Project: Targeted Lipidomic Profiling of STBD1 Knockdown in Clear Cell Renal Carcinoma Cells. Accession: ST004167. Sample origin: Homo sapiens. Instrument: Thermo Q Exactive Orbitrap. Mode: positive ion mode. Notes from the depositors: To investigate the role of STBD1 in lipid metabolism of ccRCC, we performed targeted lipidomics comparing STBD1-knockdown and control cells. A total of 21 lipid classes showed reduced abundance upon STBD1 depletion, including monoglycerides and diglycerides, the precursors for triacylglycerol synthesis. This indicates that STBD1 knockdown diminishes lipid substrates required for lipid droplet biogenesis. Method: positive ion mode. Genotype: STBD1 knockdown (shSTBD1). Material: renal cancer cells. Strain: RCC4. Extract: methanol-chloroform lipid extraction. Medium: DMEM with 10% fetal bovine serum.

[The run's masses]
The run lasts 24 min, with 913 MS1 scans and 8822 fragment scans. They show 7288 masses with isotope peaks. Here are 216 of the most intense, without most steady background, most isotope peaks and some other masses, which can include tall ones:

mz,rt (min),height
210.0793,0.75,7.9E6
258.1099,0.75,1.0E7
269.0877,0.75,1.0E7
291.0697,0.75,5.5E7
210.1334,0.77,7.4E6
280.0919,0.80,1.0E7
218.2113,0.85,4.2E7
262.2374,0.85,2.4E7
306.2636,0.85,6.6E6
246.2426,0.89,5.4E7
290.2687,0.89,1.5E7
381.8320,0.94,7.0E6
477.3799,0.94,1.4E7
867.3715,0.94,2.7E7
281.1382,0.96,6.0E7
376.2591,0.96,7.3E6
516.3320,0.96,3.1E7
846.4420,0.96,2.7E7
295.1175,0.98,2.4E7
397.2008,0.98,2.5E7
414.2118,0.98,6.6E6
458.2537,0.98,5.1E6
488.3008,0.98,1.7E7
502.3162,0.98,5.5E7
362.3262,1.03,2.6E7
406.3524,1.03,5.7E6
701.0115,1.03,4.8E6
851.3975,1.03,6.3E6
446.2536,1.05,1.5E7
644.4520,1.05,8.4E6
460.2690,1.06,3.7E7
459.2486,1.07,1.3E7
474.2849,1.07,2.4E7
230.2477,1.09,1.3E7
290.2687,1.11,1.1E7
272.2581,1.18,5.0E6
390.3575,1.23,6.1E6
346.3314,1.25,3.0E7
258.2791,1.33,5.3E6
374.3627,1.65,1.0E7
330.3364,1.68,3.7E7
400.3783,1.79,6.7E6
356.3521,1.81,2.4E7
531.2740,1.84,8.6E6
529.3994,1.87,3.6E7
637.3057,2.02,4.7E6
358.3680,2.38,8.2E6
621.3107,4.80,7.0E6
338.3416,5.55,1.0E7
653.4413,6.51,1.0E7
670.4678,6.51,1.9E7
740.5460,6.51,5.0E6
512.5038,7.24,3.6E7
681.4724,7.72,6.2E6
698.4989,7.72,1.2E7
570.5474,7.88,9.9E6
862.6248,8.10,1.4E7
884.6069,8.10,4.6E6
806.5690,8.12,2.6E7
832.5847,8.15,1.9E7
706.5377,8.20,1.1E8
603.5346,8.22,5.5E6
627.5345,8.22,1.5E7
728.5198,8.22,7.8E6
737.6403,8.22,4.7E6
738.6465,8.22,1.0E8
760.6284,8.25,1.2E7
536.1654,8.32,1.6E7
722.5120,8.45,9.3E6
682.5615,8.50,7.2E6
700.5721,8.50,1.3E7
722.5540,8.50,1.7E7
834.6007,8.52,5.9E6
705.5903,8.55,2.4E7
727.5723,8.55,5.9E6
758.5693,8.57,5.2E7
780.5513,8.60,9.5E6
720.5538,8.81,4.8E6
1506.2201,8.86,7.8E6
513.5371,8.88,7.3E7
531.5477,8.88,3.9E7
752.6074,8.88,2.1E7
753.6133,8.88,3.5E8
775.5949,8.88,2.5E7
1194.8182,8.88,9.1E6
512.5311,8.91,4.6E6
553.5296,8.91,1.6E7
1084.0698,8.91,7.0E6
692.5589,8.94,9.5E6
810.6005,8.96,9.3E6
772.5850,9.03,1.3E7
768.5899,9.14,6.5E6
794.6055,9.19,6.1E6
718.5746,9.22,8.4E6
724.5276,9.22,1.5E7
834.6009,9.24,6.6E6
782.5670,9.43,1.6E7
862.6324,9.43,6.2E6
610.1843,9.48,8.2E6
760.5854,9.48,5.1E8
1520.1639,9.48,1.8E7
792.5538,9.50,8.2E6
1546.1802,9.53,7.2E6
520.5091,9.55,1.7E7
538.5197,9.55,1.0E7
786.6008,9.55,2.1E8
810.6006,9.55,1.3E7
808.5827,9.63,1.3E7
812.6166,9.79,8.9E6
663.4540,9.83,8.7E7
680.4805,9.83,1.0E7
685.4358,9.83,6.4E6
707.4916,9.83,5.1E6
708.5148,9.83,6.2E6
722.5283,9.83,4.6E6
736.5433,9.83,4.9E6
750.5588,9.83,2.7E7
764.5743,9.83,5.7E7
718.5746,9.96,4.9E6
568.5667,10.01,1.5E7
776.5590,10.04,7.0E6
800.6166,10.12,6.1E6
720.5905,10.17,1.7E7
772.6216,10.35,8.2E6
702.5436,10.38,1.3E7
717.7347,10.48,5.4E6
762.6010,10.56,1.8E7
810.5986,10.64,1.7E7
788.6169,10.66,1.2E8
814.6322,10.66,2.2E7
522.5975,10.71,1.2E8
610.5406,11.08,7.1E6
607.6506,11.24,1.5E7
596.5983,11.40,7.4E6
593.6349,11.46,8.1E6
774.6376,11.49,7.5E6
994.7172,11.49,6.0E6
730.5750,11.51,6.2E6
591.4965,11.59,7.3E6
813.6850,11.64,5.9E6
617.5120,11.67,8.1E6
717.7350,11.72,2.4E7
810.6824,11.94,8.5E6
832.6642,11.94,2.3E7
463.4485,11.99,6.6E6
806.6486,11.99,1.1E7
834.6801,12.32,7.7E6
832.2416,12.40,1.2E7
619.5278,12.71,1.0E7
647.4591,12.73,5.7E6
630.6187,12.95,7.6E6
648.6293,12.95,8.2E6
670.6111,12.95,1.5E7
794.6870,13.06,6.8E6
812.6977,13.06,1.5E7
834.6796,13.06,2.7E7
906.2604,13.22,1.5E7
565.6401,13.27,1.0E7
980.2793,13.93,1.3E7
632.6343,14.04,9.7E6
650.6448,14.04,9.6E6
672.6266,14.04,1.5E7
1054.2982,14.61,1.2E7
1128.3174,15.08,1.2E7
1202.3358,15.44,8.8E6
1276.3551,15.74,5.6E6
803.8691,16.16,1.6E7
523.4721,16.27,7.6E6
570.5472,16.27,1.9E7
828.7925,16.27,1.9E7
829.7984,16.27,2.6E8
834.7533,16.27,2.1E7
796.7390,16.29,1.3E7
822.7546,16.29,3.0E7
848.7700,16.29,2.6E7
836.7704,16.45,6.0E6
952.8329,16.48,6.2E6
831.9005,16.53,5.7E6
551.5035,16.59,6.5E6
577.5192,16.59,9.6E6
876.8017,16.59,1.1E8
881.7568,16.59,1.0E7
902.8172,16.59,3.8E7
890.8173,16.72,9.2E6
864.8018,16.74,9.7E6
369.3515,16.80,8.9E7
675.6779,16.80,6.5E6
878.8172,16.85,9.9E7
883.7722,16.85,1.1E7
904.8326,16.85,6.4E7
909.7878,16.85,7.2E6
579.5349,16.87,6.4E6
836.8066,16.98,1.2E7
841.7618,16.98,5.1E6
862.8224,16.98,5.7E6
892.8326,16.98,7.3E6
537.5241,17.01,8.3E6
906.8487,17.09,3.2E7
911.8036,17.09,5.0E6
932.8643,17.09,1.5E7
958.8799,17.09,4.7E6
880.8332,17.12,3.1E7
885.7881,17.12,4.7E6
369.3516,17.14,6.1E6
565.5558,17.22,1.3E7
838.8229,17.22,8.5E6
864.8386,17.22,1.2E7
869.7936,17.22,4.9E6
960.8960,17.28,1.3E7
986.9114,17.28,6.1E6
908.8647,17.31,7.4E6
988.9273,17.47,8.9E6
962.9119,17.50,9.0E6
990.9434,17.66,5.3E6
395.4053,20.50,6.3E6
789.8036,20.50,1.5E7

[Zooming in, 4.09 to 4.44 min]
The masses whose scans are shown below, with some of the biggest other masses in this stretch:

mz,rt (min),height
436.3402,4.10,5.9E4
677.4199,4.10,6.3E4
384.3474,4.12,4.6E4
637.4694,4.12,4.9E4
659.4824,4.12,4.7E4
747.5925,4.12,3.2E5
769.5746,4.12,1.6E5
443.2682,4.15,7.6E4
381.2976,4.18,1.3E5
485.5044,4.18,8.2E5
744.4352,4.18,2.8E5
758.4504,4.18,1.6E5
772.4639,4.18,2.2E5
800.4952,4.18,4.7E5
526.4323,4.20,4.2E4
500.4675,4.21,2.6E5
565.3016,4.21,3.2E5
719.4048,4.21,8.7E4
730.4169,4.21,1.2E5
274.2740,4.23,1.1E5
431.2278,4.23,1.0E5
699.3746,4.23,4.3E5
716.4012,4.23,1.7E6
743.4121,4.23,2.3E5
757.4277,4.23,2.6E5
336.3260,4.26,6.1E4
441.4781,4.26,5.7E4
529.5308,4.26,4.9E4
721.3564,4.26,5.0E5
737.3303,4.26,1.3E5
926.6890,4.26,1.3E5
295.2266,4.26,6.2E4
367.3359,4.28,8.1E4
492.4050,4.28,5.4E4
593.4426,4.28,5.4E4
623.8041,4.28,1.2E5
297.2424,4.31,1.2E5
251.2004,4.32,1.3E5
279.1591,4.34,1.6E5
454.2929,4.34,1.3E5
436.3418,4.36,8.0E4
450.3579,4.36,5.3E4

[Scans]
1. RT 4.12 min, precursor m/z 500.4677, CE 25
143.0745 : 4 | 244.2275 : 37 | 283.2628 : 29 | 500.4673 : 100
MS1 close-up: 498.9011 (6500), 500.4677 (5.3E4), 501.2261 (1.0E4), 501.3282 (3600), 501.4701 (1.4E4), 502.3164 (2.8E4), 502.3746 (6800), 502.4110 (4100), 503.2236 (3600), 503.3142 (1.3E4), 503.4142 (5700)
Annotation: Ion formula probably C30H62NO4+. Estimated probability 0.87.
Peak formulas, by exact mass: 500.4673: C30H62NO4+ (precursor); 244.2275: C14H30NO2+

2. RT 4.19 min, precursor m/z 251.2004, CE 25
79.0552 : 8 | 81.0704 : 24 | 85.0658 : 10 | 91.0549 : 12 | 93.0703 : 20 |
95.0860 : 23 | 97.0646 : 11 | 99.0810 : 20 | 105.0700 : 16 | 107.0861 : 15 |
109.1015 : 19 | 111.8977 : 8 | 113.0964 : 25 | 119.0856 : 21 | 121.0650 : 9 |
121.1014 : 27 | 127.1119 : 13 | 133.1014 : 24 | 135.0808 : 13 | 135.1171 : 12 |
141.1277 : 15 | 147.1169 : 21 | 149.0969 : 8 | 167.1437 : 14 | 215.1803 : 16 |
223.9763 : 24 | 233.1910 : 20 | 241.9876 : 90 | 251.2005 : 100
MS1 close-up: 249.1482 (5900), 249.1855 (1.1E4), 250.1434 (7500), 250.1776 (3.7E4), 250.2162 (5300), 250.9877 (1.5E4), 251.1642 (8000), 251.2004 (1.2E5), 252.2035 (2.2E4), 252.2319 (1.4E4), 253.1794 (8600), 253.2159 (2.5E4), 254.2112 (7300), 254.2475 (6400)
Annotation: Composition C16H27O2+; not identified further. Estimated probability 0.91.
Peak formulas, by exact mass: 251.2005: C16H27O2+ (precursor); 233.1910: C16H25O+; 215.1803: C16H23+; 167.1437: C11H19O+; 149.0969: C10H13O+; 147.1169: C11H15+; 141.1277: C9H17O+; 135.1171: C10H15+; 135.0808: C9H11O+; 133.1014: C10H13+; 127.1119: C8H15O+; 121.1014: C9H13+; 121.0650: C8H9O+; 119.0856: C9H11+; 113.0964: C7H13O+; 109.1015: C8H13+; 107.0861: C8H11+; 105.0700: C8H9+; 99.0810: C6H11O+; 97.0646: C6H9O+; 95.0860: C7H11+; 93.0703: C7H9+; 91.0549: C7H7+; 85.0658: C5H9O+; 81.0704: C6H9+; 79.0552: C6H7+

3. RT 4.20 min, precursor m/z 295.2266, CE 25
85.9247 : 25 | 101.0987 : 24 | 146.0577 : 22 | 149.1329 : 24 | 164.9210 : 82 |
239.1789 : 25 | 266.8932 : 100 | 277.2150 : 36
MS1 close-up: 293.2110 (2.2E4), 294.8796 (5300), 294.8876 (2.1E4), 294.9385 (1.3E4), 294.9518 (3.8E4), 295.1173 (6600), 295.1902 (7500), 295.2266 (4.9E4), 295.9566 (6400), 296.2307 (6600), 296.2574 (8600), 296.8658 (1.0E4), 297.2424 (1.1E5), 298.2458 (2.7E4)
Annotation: Ion formula probably C18H31O3+. This scan alone may not settle the call. Some main peaks are unassigned, so the spectrum may be mixed. The spectrum may be mixed.

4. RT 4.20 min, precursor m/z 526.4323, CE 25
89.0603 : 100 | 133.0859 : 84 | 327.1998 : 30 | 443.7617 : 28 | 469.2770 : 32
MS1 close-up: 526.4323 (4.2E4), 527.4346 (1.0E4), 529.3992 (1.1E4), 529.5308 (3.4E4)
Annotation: Ion formula probably C27H60NO8+. Estimated probability 0.53.

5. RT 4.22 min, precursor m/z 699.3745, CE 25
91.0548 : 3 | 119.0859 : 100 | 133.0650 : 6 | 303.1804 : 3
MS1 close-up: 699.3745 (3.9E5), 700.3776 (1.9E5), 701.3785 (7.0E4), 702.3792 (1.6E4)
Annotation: Formula candidates: C38H50F3N4O5+ 0.37. By mass alone: 133.0650 C9H9O+, 119.0859 C9H11+.

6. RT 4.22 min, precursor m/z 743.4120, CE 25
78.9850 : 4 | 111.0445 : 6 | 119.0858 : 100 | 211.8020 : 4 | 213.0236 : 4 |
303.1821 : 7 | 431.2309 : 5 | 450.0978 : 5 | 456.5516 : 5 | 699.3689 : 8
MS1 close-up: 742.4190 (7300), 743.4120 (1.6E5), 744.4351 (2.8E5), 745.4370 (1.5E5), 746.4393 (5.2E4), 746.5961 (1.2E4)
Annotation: By mass alone: 119.0858 C9H11+, 111.0445 C6H7O2+.

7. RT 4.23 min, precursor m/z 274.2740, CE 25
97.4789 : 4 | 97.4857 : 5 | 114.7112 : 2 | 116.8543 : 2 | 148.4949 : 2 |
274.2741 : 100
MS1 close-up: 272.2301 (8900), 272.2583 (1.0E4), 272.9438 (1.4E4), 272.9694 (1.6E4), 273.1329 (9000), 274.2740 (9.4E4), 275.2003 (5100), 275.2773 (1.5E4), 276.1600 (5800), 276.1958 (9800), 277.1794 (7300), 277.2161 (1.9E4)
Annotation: Composition C16H36NO2+; not identified further. This scan alone may not settle the call.

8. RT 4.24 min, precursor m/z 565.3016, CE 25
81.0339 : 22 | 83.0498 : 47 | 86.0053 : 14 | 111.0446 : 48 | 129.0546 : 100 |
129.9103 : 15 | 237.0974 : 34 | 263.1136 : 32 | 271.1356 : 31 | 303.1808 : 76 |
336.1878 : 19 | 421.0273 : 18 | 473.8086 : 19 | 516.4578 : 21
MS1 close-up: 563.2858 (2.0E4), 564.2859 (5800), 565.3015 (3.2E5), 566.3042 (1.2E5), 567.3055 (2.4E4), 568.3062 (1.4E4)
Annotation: By mass alone: 111.0446 C6H7O2+, 83.0498 C5H7O+, 81.0339 C5H5O+.

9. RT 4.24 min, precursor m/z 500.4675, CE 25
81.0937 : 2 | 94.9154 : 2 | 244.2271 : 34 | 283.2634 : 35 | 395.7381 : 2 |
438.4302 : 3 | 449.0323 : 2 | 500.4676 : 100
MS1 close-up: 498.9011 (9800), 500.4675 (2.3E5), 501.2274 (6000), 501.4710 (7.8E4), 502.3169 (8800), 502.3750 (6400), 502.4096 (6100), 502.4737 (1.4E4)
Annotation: Ion formula probably C30H62NO4+.

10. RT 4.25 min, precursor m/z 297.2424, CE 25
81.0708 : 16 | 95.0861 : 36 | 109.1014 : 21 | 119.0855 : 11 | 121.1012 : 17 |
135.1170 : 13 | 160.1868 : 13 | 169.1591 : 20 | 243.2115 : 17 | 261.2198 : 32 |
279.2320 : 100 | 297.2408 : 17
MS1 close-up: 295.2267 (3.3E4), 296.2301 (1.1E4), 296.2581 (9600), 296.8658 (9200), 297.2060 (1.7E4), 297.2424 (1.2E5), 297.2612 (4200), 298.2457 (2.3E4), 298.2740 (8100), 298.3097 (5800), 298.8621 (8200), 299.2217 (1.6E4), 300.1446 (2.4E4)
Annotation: Composition C18H33O3+; not identified further. Estimated probability 1.00.
Peak formulas, by exact mass: 297.2408: C18H33O3+ (precursor); 243.2115: C18H27+; 169.1591: C11H21O+; 135.1170: C10H15+; 121.1012: C9H13+; 119.0855: C9H11+; 109.1014: C8H13+; 95.0861: C7H11+; 81.0708: C6H9+

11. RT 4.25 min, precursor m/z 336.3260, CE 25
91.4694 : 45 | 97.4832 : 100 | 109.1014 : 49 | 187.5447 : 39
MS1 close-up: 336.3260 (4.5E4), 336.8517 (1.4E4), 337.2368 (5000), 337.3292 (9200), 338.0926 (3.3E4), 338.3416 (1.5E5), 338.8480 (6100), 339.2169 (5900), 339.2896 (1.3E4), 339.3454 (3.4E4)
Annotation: Ion formula probably C22H42NO+. This scan alone may not settle the call. Some main peaks are unassigned, so the spectrum may be mixed.

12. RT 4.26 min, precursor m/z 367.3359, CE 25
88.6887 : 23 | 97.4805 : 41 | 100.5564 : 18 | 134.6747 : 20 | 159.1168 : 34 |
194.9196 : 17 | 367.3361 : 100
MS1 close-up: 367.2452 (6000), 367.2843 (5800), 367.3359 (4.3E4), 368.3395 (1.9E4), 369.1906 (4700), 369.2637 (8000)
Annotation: Ion formula probably C27H43+. This scan alone may not settle the call.

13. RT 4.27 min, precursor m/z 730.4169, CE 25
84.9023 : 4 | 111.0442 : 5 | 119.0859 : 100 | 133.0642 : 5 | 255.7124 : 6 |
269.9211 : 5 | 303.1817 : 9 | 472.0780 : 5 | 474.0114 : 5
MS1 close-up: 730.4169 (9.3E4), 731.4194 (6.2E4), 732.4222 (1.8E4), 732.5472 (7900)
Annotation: Ion formula probably C40H60NO11+. Estimated probability 0.56.
Peak formulas, by exact mass: 303.1817: C15H27O6+; 119.0859: C9H11+; 111.0442: C6H7O2+

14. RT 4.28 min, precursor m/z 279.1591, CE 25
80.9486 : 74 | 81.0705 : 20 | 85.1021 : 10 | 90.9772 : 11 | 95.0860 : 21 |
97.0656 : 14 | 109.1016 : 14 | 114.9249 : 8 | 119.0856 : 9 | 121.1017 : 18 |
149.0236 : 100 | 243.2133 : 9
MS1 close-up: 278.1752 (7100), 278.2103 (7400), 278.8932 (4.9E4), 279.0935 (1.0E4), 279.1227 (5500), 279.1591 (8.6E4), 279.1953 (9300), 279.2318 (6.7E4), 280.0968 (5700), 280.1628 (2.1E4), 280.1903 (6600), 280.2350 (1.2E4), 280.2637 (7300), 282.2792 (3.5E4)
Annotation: Ion C16H23O4+, likely [M+H]+ of C16H22O4; structure open. Estimated probability 0.89. Class: Benzene and substituted derivatives. The spectrum may be mixed.
Candidates for C16H22O4 [M+H]+, with the chance of each: 0.13 Dibutyl phthalate, CCCCOC(=O)c1ccccc1C(=O)OCCCC; 0.05 Diisobutyl phthalate, CC(C)COC(=O)c1ccccc1C(=O)OCC(C)C; 0.04 O=C1CCC2(CC1)OOC1(O2)C2CC3CC(C2)CC1C3; 0.03 MEHP, CCCCC(CC)COC(=O)c1ccccc1C(=O)O; 0.75 something else
Peak formulas, by exact mass: 149.0236: C8H5O3+; 121.1017: C9H13+; 119.0856: C9H11+; 109.1016: C8H13+; 97.0656: C6H9O+; 95.0860: C7H11+; 85.1021: C6H13+; 81.0705: C6H9+

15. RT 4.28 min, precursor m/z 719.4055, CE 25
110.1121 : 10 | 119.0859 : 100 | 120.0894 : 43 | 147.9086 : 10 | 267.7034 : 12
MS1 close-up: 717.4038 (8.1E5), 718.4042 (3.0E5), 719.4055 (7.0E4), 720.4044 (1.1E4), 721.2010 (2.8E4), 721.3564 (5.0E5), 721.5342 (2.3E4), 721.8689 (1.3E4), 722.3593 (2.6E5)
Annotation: Formula candidates: C45H55N2O6+ 0.15. By mass alone: 119.0859 C9H11+.

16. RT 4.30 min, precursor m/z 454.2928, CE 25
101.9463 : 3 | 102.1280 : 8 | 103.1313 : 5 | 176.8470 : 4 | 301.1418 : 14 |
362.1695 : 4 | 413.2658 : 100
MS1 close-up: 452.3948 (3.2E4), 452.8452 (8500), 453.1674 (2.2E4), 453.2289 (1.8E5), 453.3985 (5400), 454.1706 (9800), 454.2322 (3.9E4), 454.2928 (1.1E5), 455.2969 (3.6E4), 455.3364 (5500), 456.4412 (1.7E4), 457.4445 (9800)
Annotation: Ion formula probably C21H45NO7P+. This scan alone may not settle the call.

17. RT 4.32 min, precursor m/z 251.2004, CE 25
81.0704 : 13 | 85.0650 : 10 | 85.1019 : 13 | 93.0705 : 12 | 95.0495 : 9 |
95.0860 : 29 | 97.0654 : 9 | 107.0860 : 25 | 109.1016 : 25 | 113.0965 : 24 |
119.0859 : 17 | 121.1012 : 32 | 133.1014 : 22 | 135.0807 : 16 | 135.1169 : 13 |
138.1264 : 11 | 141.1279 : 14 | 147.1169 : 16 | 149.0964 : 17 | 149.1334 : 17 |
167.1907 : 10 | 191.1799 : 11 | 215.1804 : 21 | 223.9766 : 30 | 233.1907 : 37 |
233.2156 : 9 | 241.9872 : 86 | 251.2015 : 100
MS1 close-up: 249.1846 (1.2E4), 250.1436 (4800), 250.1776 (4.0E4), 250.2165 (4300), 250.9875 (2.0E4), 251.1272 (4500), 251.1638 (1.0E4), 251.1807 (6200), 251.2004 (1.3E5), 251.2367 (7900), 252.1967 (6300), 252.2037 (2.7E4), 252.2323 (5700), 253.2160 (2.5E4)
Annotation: Composition C16H27O2+; not identified further. Estimated probability 0.91.
Peak formulas, by exact mass: 251.2015: C16H27O2+ (precursor); 233.1907: C16H25O+; 215.1804: C16H23+; 191.1799: C14H23+; 149.1334: C11H17+; 149.0964: C10H13O+; 147.1169: C11H15+; 141.1279: C9H17O+; 135.1169: C10H15+; 135.0807: C9H11O+; 133.1014: C10H13+; 121.1012: C9H13+; 119.0859: C9H11+; 113.0965: C7H13O+; 109.1016: C8H13+; 107.0860: C8H11+; 97.0654: C6H9O+; 95.0860: C7H11+; 95.0495: C6H7O+; 93.0705: C7H9+; 85.1019: C6H13+; 85.0650: C5H9O+; 81.0704: C6H9+

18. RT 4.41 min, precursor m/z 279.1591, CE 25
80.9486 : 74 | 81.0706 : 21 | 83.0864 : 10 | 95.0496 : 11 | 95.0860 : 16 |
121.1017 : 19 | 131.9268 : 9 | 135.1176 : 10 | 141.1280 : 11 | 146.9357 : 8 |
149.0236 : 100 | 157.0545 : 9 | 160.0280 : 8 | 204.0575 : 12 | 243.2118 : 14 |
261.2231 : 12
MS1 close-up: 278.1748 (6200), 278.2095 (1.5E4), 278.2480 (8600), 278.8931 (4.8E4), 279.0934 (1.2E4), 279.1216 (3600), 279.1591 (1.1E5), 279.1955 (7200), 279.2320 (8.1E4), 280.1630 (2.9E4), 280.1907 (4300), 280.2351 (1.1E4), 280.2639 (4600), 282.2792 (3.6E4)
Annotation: Composition C16H23O4+; not identified further. Estimated probability 0.97. Class: Benzene and substituted derivatives.
Candidates for C16H22O4 [M+H]+, with the chance of each: 0.10 Dibutyl phthalate, CCCCOC(=O)c1ccccc1C(=O)OCCCC; 0.04 Diisobutyl phthalate, CC(C)COC(=O)c1ccccc1C(=O)OCC(C)C; 0.04 Octyl hydrogen phthalate, CCCCCCCCOC(=O)c1ccccc1C(=O)O; 0.82 something else
Peak formulas, by exact mass: 149.0236: C8H5O3+; 141.1280: C9H17O+; 135.1176: C10H15+; 121.1017: C9H13+; 95.0860: C7H11+; 95.0496: C6H7O+; 83.0864: C6H11+; 81.0706: C6H9+

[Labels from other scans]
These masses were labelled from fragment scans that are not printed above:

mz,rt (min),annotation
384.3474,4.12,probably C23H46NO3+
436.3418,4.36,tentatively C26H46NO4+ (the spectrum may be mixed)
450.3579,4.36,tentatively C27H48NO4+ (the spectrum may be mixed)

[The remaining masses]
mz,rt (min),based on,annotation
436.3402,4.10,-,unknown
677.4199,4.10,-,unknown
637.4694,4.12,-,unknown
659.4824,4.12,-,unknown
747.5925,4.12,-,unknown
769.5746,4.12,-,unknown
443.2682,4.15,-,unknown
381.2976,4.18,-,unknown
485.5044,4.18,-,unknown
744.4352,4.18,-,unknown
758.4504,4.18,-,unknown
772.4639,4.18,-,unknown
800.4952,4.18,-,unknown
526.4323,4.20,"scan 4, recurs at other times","tentatively C27H60NO8+ (perhaps background, or a peak's tail)"
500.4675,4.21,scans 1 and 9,tentatively C30H62NO4+
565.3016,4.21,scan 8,unknown
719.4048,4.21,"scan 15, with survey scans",probably an isotope peak of 716.4012
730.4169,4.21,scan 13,tentatively C40H60NO11+
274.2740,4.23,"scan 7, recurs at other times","probably C16H36NO2+ (perhaps background, or a peak's tail)"
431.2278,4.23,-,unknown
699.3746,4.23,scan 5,unknown
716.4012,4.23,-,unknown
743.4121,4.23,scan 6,unknown
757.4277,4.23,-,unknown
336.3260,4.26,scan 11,tentatively C22H42NO+ (the spectrum may be mixed)
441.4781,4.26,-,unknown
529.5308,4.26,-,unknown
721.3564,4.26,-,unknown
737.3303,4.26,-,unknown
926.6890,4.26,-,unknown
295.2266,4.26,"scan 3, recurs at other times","tentatively C18H31O3+ (the spectrum may be mixed) (perhaps background, or a peak's tail)"
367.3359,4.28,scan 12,tentatively C27H43+
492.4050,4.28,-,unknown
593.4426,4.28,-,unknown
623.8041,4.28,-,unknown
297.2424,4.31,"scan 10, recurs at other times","C18H33O3+ (perhaps background, or a peak's tail)"
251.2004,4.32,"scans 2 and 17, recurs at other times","C16H27O2+ (perhaps background, or a peak's tail)"
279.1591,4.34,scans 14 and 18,probably C16H22O4 [M+H]+ (the spectrum may be mixed)
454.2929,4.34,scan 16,tentatively C21H45NO7P+